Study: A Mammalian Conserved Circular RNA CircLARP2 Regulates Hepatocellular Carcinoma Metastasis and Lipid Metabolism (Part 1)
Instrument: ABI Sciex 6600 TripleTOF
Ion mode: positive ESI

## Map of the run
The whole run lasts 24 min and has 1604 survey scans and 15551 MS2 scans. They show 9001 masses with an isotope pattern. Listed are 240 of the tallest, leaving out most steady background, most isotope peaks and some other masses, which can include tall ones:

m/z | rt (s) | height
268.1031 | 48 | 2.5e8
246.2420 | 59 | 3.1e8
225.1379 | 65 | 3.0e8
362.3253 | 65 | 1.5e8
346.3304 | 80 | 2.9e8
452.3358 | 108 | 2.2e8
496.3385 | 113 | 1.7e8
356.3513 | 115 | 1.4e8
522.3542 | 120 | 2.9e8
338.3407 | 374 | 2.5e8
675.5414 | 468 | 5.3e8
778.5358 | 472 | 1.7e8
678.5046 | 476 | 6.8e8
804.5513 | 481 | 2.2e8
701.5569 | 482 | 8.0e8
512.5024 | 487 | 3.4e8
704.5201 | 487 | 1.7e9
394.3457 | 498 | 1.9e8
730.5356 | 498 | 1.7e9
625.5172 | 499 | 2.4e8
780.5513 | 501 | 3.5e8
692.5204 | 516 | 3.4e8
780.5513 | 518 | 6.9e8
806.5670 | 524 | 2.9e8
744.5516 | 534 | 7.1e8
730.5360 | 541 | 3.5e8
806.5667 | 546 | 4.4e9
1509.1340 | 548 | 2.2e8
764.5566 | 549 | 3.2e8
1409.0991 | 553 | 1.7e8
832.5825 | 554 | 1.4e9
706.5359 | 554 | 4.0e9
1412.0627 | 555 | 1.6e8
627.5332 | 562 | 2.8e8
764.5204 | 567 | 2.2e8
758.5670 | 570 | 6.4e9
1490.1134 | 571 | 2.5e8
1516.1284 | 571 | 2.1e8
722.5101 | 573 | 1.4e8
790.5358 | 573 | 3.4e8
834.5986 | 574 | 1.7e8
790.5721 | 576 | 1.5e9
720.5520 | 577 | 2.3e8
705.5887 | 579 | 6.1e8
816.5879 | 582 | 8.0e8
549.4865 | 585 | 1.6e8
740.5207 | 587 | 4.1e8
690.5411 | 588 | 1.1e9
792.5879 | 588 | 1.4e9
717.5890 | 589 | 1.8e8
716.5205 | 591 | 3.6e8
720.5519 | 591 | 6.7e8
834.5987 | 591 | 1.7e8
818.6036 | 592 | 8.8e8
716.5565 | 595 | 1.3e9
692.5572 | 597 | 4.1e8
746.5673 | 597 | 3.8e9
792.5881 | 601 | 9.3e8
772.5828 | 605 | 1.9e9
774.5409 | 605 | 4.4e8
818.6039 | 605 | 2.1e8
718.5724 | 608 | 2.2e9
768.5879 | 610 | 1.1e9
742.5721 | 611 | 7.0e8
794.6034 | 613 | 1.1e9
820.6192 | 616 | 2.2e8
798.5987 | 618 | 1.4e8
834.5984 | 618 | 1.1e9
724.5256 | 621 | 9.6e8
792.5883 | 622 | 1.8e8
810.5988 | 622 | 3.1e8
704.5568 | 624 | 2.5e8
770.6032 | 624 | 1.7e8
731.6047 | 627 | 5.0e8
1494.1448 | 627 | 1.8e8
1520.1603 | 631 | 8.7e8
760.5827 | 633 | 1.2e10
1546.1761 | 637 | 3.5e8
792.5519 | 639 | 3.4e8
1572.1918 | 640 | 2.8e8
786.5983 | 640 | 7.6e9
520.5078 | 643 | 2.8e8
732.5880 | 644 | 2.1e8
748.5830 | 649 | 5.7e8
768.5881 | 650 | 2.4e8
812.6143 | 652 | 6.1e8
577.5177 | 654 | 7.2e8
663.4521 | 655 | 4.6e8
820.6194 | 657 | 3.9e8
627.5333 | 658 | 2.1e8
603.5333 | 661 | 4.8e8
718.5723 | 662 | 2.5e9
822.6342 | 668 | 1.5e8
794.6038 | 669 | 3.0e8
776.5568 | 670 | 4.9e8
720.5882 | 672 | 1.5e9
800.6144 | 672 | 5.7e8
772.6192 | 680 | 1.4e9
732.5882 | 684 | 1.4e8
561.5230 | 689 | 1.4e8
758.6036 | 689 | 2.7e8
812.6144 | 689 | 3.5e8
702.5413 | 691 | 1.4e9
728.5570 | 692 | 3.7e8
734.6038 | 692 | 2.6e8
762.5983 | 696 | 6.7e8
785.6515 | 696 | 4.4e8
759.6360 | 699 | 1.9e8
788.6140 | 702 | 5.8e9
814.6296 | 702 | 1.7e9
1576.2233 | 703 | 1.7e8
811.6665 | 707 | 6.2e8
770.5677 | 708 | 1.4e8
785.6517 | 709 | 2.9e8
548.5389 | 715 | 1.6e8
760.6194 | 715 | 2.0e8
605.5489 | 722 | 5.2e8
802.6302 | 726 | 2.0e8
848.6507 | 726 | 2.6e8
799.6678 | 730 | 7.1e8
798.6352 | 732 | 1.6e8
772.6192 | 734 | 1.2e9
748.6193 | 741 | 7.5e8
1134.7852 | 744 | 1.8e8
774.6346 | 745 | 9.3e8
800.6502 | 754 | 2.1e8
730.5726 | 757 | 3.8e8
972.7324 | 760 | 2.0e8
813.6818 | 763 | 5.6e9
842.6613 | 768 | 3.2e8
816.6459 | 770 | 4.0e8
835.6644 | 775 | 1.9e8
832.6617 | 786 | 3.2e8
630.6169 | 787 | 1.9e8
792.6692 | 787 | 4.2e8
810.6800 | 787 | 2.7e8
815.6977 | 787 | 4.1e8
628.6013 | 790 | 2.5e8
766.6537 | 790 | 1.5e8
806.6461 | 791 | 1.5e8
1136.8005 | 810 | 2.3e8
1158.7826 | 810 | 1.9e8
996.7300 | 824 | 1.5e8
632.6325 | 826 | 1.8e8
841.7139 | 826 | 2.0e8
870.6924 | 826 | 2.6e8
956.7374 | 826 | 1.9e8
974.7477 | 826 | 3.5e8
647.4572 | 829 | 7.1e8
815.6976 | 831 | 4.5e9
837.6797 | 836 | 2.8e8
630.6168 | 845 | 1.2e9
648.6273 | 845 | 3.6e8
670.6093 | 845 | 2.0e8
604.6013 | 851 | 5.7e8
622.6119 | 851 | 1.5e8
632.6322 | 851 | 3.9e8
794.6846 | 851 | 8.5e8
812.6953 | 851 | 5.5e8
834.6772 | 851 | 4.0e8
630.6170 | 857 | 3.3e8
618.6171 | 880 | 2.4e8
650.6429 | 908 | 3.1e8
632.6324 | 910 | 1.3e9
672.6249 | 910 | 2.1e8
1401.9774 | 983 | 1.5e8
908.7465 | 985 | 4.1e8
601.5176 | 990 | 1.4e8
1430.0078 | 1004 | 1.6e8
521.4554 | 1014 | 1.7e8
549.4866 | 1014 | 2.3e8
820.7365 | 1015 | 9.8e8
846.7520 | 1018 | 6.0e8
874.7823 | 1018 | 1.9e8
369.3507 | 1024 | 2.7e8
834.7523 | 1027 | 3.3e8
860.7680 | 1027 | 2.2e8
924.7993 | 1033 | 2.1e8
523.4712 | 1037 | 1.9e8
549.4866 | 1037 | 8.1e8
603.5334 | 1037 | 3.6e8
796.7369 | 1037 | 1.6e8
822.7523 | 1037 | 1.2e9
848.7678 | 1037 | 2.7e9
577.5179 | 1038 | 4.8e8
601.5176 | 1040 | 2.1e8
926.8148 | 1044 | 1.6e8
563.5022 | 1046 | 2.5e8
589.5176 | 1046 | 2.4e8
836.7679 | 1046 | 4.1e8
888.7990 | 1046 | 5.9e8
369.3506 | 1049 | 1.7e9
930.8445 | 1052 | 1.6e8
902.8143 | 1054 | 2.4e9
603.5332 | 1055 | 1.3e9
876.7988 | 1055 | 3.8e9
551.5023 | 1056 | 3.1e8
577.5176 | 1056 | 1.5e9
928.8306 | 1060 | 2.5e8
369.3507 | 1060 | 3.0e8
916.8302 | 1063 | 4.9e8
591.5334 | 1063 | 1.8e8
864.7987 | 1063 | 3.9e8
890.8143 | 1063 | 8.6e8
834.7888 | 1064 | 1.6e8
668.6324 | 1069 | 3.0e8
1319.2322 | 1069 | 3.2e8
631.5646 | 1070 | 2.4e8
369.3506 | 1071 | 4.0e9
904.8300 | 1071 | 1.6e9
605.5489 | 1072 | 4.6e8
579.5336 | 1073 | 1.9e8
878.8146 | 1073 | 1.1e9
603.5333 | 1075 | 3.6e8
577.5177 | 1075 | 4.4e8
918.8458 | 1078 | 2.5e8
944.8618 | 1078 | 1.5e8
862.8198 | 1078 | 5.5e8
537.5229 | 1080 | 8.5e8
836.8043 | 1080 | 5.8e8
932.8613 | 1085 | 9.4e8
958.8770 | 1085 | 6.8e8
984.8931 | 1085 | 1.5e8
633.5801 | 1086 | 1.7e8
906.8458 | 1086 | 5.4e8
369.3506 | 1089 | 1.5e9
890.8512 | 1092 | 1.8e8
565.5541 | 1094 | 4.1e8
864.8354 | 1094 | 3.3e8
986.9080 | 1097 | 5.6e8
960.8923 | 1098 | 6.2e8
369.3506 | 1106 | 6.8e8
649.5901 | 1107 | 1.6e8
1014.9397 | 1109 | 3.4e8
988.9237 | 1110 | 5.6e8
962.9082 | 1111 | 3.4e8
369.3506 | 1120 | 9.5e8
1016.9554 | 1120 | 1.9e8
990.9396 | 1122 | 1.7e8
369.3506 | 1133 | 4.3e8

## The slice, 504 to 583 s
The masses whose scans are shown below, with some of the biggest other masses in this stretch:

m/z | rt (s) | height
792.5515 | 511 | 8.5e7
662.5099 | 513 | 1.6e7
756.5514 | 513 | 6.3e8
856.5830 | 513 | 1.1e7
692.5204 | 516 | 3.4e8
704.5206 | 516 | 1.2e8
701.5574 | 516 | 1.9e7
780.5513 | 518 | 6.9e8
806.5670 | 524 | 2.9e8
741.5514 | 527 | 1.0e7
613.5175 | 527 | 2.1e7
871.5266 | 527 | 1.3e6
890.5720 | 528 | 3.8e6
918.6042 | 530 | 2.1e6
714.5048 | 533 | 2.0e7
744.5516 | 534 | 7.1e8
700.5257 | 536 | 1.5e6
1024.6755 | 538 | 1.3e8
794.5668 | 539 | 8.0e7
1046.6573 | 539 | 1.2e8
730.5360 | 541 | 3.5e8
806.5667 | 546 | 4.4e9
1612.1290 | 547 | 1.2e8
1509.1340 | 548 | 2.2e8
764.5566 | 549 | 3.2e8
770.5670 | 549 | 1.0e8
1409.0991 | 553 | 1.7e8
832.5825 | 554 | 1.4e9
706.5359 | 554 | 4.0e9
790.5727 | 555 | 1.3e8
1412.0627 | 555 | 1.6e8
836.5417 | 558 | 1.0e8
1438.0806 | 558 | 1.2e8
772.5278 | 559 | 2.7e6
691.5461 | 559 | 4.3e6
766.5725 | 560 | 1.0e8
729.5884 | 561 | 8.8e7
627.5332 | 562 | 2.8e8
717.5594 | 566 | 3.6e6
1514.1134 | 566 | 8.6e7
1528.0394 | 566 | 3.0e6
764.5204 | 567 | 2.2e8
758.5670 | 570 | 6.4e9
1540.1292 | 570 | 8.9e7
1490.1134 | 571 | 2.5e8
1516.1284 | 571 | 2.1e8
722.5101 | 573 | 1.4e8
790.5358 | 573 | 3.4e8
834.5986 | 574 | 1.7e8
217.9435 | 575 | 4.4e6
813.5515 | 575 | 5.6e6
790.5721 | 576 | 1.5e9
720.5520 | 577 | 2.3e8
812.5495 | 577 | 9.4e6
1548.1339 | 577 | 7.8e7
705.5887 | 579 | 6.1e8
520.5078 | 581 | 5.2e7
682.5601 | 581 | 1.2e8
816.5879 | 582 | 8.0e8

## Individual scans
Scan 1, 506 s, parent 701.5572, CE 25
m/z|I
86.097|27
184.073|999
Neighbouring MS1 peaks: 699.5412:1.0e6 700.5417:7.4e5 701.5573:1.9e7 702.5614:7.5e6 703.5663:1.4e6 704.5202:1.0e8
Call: Ion C39H78N2O6P+, likely [M+H]+ of C39H77N2O6P; structure open. Likely class: Sphingolipids.
Fragment ions: 184.073 C5H15NO4P+

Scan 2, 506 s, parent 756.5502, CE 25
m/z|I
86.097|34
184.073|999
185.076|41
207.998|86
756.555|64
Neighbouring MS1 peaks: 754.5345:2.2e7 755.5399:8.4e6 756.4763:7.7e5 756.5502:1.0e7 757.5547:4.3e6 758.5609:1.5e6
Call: Lipid: PC 34:3 (C42H78NO8P, [M+H]+).
Fragment ions: 184.073 C5H15NO4P+; 756.555 precursor

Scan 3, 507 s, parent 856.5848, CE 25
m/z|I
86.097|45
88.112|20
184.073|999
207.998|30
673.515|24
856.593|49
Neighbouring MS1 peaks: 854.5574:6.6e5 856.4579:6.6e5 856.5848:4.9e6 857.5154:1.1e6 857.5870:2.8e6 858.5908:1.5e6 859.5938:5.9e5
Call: phosphatidylcholine; PC 42:9; C50H82NO8P; [M+H]+. Only the total of carbons and double bonds is known.
Fragment ions: 86.097 C5H12N+; 184.073 C5H15NO4P+; 856.593 precursor

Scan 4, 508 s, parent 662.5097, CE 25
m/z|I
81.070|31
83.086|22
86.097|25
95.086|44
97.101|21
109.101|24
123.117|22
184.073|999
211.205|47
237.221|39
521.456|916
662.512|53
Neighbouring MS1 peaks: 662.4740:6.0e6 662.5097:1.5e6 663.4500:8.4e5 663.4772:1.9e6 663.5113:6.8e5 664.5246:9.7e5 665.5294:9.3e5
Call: Ion C36H73NO7P+, likely [M+H]+ of C36H72NO7P; structure open. Likely class: Glycerophospholipids.
Fragment ions: 95.086 C7H11+; 184.073 C5H15NO4P+; 211.205 C14H27O+; 521.456 C33H61O4+; 662.512 precursor

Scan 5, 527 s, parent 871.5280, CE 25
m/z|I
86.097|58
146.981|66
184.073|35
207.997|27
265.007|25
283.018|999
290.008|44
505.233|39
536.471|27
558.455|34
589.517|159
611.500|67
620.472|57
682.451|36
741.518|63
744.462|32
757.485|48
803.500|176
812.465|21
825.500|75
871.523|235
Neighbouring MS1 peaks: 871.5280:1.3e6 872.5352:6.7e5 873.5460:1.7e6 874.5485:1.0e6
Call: Likely the lipid PI 35:2 (C44H81O13P, [M+Na]+).
Fragment ions: 146.981 C2H5NaO4P+; 283.018 C6H13NaO9P+; 589.517 C36H70NaO4+; 871.523 precursor

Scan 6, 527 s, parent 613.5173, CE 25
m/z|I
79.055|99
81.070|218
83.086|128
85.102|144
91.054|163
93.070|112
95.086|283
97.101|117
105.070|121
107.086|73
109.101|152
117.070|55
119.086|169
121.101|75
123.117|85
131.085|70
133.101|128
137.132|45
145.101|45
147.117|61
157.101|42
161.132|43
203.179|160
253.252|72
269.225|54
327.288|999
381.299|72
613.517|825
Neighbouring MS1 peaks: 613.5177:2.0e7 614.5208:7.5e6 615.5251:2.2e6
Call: Composition C40H69O4+; not identified further. Likely class: Glycerolipids.
Fragment ions: 79.055 C6H7+; 81.070 C6H9+; 83.086 C6H11+; 85.102 C6H13+; 91.054 C7H7+; 93.070 C7H9+; 95.086 C7H11+; 97.101 C7H13+; 105.070 C8H9+; 107.086 C8H11+; 109.101 C8H13+; 117.070 C9H9+; 119.086 C9H11+; 121.101 C9H13+; 123.117 C9H15+; 131.085 C10H11+; 133.101 C10H13+; 137.132 C10H17+; 145.101 C11H13+; 147.117 C11H15+; 157.101 C12H13+; 161.132 C12H17+; 203.179 C15H23+; 253.252 C17H33O+; 381.299 C23H41O4+; 613.517 precursor

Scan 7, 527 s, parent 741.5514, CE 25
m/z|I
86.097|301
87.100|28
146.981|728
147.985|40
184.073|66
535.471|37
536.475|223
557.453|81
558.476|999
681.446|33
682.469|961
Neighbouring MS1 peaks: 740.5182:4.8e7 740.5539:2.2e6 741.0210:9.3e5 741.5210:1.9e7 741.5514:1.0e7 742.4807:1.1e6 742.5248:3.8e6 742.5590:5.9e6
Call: Composition C39H79N2NaO7P+; not identified further. A better scan would help confirm this. The spectrum may be mixed.

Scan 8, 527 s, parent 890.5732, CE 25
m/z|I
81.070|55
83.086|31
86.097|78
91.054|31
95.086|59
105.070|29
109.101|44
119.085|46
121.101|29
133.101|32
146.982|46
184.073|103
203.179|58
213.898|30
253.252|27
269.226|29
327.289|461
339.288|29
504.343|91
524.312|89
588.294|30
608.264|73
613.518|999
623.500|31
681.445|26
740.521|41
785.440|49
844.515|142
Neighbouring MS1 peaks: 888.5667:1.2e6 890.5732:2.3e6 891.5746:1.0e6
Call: A weak lead: PI 37:4, C46H81O13P, [M+NH4]+.
Fragment ions: 81.070 C6H9+; 95.086 C7H11+; 109.101 C8H13+; 119.085 C9H11+; 184.073 C5H15NO4P+; 203.179 C15H23+; 327.289 C20H39O3+; 613.518 C40H69O4+; 740.521 C41H75NO8P+

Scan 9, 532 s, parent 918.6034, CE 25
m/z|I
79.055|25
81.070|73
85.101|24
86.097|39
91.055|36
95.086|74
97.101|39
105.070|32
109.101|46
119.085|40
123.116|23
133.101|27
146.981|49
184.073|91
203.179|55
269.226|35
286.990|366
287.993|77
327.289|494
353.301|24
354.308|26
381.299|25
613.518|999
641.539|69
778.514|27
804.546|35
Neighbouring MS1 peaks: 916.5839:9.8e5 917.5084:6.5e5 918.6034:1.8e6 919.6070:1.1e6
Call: Fragments with one fitting formula: 95.086 C7H11+, 81.070 C6H9+.

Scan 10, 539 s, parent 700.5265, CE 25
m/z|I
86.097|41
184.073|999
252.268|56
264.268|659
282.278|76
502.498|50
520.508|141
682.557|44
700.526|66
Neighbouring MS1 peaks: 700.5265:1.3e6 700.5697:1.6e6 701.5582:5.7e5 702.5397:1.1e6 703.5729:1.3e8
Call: Ion formula probably C39H75NO7P+. The spectrum may be mixed.
Fragment ions: 86.097 C5H12N+; 184.073 C5H15NO4P+; 264.268 C18H34N+; 282.278 C18H36NO+; 502.498 C34H64NO+; 520.508 C34H66NO2+; 700.526 precursor

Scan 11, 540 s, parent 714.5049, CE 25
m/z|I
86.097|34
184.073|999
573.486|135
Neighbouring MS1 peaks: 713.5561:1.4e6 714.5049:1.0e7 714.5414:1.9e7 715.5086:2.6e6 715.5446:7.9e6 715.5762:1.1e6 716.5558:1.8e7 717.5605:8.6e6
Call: Ion formula probably C39H73NO8P+. Likely class: Glycerophospholipids. The spectrum may be mixed.
Fragment ions: 184.073 C5H15NO4P+; 573.486 C37H65O4+

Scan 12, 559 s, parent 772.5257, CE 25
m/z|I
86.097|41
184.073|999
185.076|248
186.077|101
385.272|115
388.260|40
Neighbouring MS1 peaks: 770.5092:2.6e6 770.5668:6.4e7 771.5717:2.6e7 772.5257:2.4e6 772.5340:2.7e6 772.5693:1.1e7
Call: Ion formula probably C45H75NO7P+. This ion alone may not settle the call. The spectrum may be mixed.
Fragment ions: 86.097 C5H12N+; 184.073 C5H15NO4P+; 385.272 C18H42O6P+

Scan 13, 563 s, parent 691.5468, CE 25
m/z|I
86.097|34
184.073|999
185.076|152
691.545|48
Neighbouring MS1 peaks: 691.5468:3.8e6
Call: Composition C38H77NO7P+; not identified further. Likely class: Glycerophospholipids. What was isolated is the M+1 isotope of that ion.

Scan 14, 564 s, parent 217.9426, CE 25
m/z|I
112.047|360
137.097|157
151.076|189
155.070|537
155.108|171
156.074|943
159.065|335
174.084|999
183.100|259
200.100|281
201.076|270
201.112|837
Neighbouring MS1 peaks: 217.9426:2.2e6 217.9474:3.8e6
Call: No annotation. The spectrum may be mixed.

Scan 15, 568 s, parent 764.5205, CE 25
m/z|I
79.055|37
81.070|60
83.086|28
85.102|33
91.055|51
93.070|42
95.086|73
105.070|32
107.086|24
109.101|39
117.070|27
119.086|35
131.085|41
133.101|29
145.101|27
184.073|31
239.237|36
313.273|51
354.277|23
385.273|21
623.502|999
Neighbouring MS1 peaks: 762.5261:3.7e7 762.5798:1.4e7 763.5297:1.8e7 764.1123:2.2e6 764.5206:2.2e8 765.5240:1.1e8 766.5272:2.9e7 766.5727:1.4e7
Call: Lipid: PE 38:6 (C43H74NO8P, [M+H]+). Sum composition; the individual chains are not resolved.
Fragment ions: 81.070 C6H9+; 91.055 C7H7+; 93.070 C7H9+; 95.086 C7H11+; 131.085 C10H11+

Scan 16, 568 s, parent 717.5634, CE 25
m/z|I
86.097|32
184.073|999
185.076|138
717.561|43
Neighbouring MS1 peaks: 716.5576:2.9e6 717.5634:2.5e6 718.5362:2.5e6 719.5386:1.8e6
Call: Likely the lipid PC O-32:2 (C40H78NO7P, [M+H]+). What was isolated is the M+1 isotope of that ion.

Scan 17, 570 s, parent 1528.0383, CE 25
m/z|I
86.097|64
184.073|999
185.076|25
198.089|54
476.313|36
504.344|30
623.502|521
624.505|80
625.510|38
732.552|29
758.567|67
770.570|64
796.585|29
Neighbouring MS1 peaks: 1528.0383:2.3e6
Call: Appears at about the same time as scan 15, and together they fit one molecule, C43H74NO8P, as [M+H]+ there and [2M+H]+ here. A weak lead: PE 38:6, C43H74NO8P, [2M+H]+. This ion alone may not settle the call.
Fragment ions: 86.097 C5H12N+; 184.073 C5H15NO4P+; 198.089 C6H17NO4P+

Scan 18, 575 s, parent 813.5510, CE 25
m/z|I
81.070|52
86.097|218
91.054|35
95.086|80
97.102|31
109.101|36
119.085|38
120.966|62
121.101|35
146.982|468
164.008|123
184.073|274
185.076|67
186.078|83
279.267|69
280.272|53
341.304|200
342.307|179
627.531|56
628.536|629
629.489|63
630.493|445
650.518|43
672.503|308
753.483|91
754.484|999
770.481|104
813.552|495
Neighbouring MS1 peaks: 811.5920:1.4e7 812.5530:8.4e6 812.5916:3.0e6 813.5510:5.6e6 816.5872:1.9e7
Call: Fragments with one fitting formula: 95.086 C7H11+, 86.097 C5H12N+, 81.070 C6H9+.

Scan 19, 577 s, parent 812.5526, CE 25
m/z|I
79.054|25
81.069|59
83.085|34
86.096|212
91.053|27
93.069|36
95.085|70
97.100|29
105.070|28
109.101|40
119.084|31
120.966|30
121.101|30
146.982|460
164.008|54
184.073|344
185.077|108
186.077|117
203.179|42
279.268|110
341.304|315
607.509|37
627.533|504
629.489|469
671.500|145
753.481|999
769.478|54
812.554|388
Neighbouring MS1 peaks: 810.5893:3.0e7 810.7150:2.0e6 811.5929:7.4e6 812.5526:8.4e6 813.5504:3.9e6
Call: Likely the lipid PC O-38:7 (C46H80NO7P, [M+Na]+). This ion alone may not settle the call.
Fragment ions: 81.069 C6H9+; 86.096 C5H12N+; 146.982 C2H5NaO4P+; 164.008 C2H8NNaO4P+; 203.179 C15H23+; 279.268 C19H35O+; 341.304 C21H41O3+; 753.481 C43H71NaO7P+; 812.554 precursor

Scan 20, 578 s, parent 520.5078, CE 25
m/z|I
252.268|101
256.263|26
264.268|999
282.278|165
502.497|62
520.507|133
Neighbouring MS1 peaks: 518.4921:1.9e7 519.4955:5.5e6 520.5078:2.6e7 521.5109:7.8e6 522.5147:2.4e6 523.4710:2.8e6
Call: Composition C34H66NO2+; not identified further.

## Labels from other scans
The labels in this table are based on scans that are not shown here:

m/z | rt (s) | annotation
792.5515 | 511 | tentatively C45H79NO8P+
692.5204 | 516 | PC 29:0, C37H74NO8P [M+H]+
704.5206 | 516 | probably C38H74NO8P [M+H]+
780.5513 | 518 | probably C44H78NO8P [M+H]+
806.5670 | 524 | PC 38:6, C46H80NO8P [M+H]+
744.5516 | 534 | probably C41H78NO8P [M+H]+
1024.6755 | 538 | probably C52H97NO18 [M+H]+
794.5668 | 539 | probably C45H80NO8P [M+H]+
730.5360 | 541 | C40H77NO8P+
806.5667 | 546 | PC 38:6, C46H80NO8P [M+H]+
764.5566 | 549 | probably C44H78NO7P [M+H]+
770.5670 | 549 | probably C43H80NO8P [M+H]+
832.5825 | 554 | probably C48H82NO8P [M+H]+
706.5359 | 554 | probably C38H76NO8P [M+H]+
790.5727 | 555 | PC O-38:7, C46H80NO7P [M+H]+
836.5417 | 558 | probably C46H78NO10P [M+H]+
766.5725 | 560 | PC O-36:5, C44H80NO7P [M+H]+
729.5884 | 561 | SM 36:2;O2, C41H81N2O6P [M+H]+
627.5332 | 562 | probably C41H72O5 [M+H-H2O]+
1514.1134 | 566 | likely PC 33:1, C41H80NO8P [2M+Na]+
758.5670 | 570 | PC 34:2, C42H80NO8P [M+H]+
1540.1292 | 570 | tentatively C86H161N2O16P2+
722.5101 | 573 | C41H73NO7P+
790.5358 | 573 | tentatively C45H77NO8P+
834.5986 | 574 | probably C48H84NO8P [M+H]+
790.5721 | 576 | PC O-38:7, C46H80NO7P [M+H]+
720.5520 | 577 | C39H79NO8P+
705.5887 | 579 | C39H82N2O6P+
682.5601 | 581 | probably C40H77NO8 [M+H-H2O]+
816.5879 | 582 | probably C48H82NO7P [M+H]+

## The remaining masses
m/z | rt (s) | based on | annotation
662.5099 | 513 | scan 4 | probably C36H72NO7P [M+H]+
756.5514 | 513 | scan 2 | PC 34:3, C42H78NO8P [M+H]+
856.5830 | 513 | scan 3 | PC 42:9, C50H82NO8P [M+H]+
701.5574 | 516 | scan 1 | probably C39H77N2O6P [M+H]+
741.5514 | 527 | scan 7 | probably C39H79N2NaO7P+ (the spectrum may be mixed)
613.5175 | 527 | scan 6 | C40H69O4+
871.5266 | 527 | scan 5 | likely PI 35:2, C44H81O13P [M+Na]+
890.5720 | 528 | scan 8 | tentatively PI 37:4, C46H81O13P [M+NH4]+
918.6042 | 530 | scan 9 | no label
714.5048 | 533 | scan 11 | tentatively C39H73NO8P+ (the spectrum may be mixed)
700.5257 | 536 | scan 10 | tentatively C39H75NO7P+ (the spectrum may be mixed)
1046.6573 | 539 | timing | probably [M+Na]+ of the molecule that gives 1024.6755 (C52H97NO18)
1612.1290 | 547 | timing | probably [2M+H]+ of the molecule that gives 806.5667 (PC 38:6)
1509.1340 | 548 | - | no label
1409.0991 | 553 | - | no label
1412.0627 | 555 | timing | probably [2M+H]+ of the molecule that gives 706.5359 (C38H76NO8P)
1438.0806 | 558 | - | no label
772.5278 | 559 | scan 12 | tentatively C45H75NO7P+ (the spectrum may be mixed)
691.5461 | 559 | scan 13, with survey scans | probably an isotope peak of 690.5389
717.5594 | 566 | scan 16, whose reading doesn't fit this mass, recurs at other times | no label (perhaps background, or a peak's tail)
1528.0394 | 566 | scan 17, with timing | probably [2M+H]+ of the molecule that gives 764.5204 (PE 38:6)
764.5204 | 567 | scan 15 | PE 38:6, C43H74NO8P [M+H]+
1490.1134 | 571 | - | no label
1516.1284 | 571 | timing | probably [2M+H]+ of the molecule that gives 758.5670 (PC 34:2)
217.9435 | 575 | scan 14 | no label
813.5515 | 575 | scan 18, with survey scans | probably an isotope peak of 812.5495
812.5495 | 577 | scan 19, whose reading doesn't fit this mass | no label
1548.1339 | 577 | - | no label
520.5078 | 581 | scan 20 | probably C34H66NO2+

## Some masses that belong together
- At 538 s, 2 masses probably come from one molecule, C52H97NO18: 1024.6755 [M+H]+ and 1046.6573 [M+Na]+.
- At 546 s, 2 masses probably come from one molecule, PC 38:6 (C46H80NO8P): 806.5667 [M+H]+ and 1612.1290 [2M+H]+.
- At 554 s, 2 masses probably come from one molecule, C38H76NO8P: 706.5359 [M+H]+ and 1412.0627 [2M+H]+.
- At 567 s, 2 masses probably come from one molecule, PE 38:6 (C43H74NO8P): 764.5204 [M+H]+ and 1528.0394 [2M+H]+.
- At 570 s, 2 masses probably come from one molecule, PC 34:2 (C42H80NO8P): 758.5670 [M+H]+ and 1516.1284 [2M+H]+.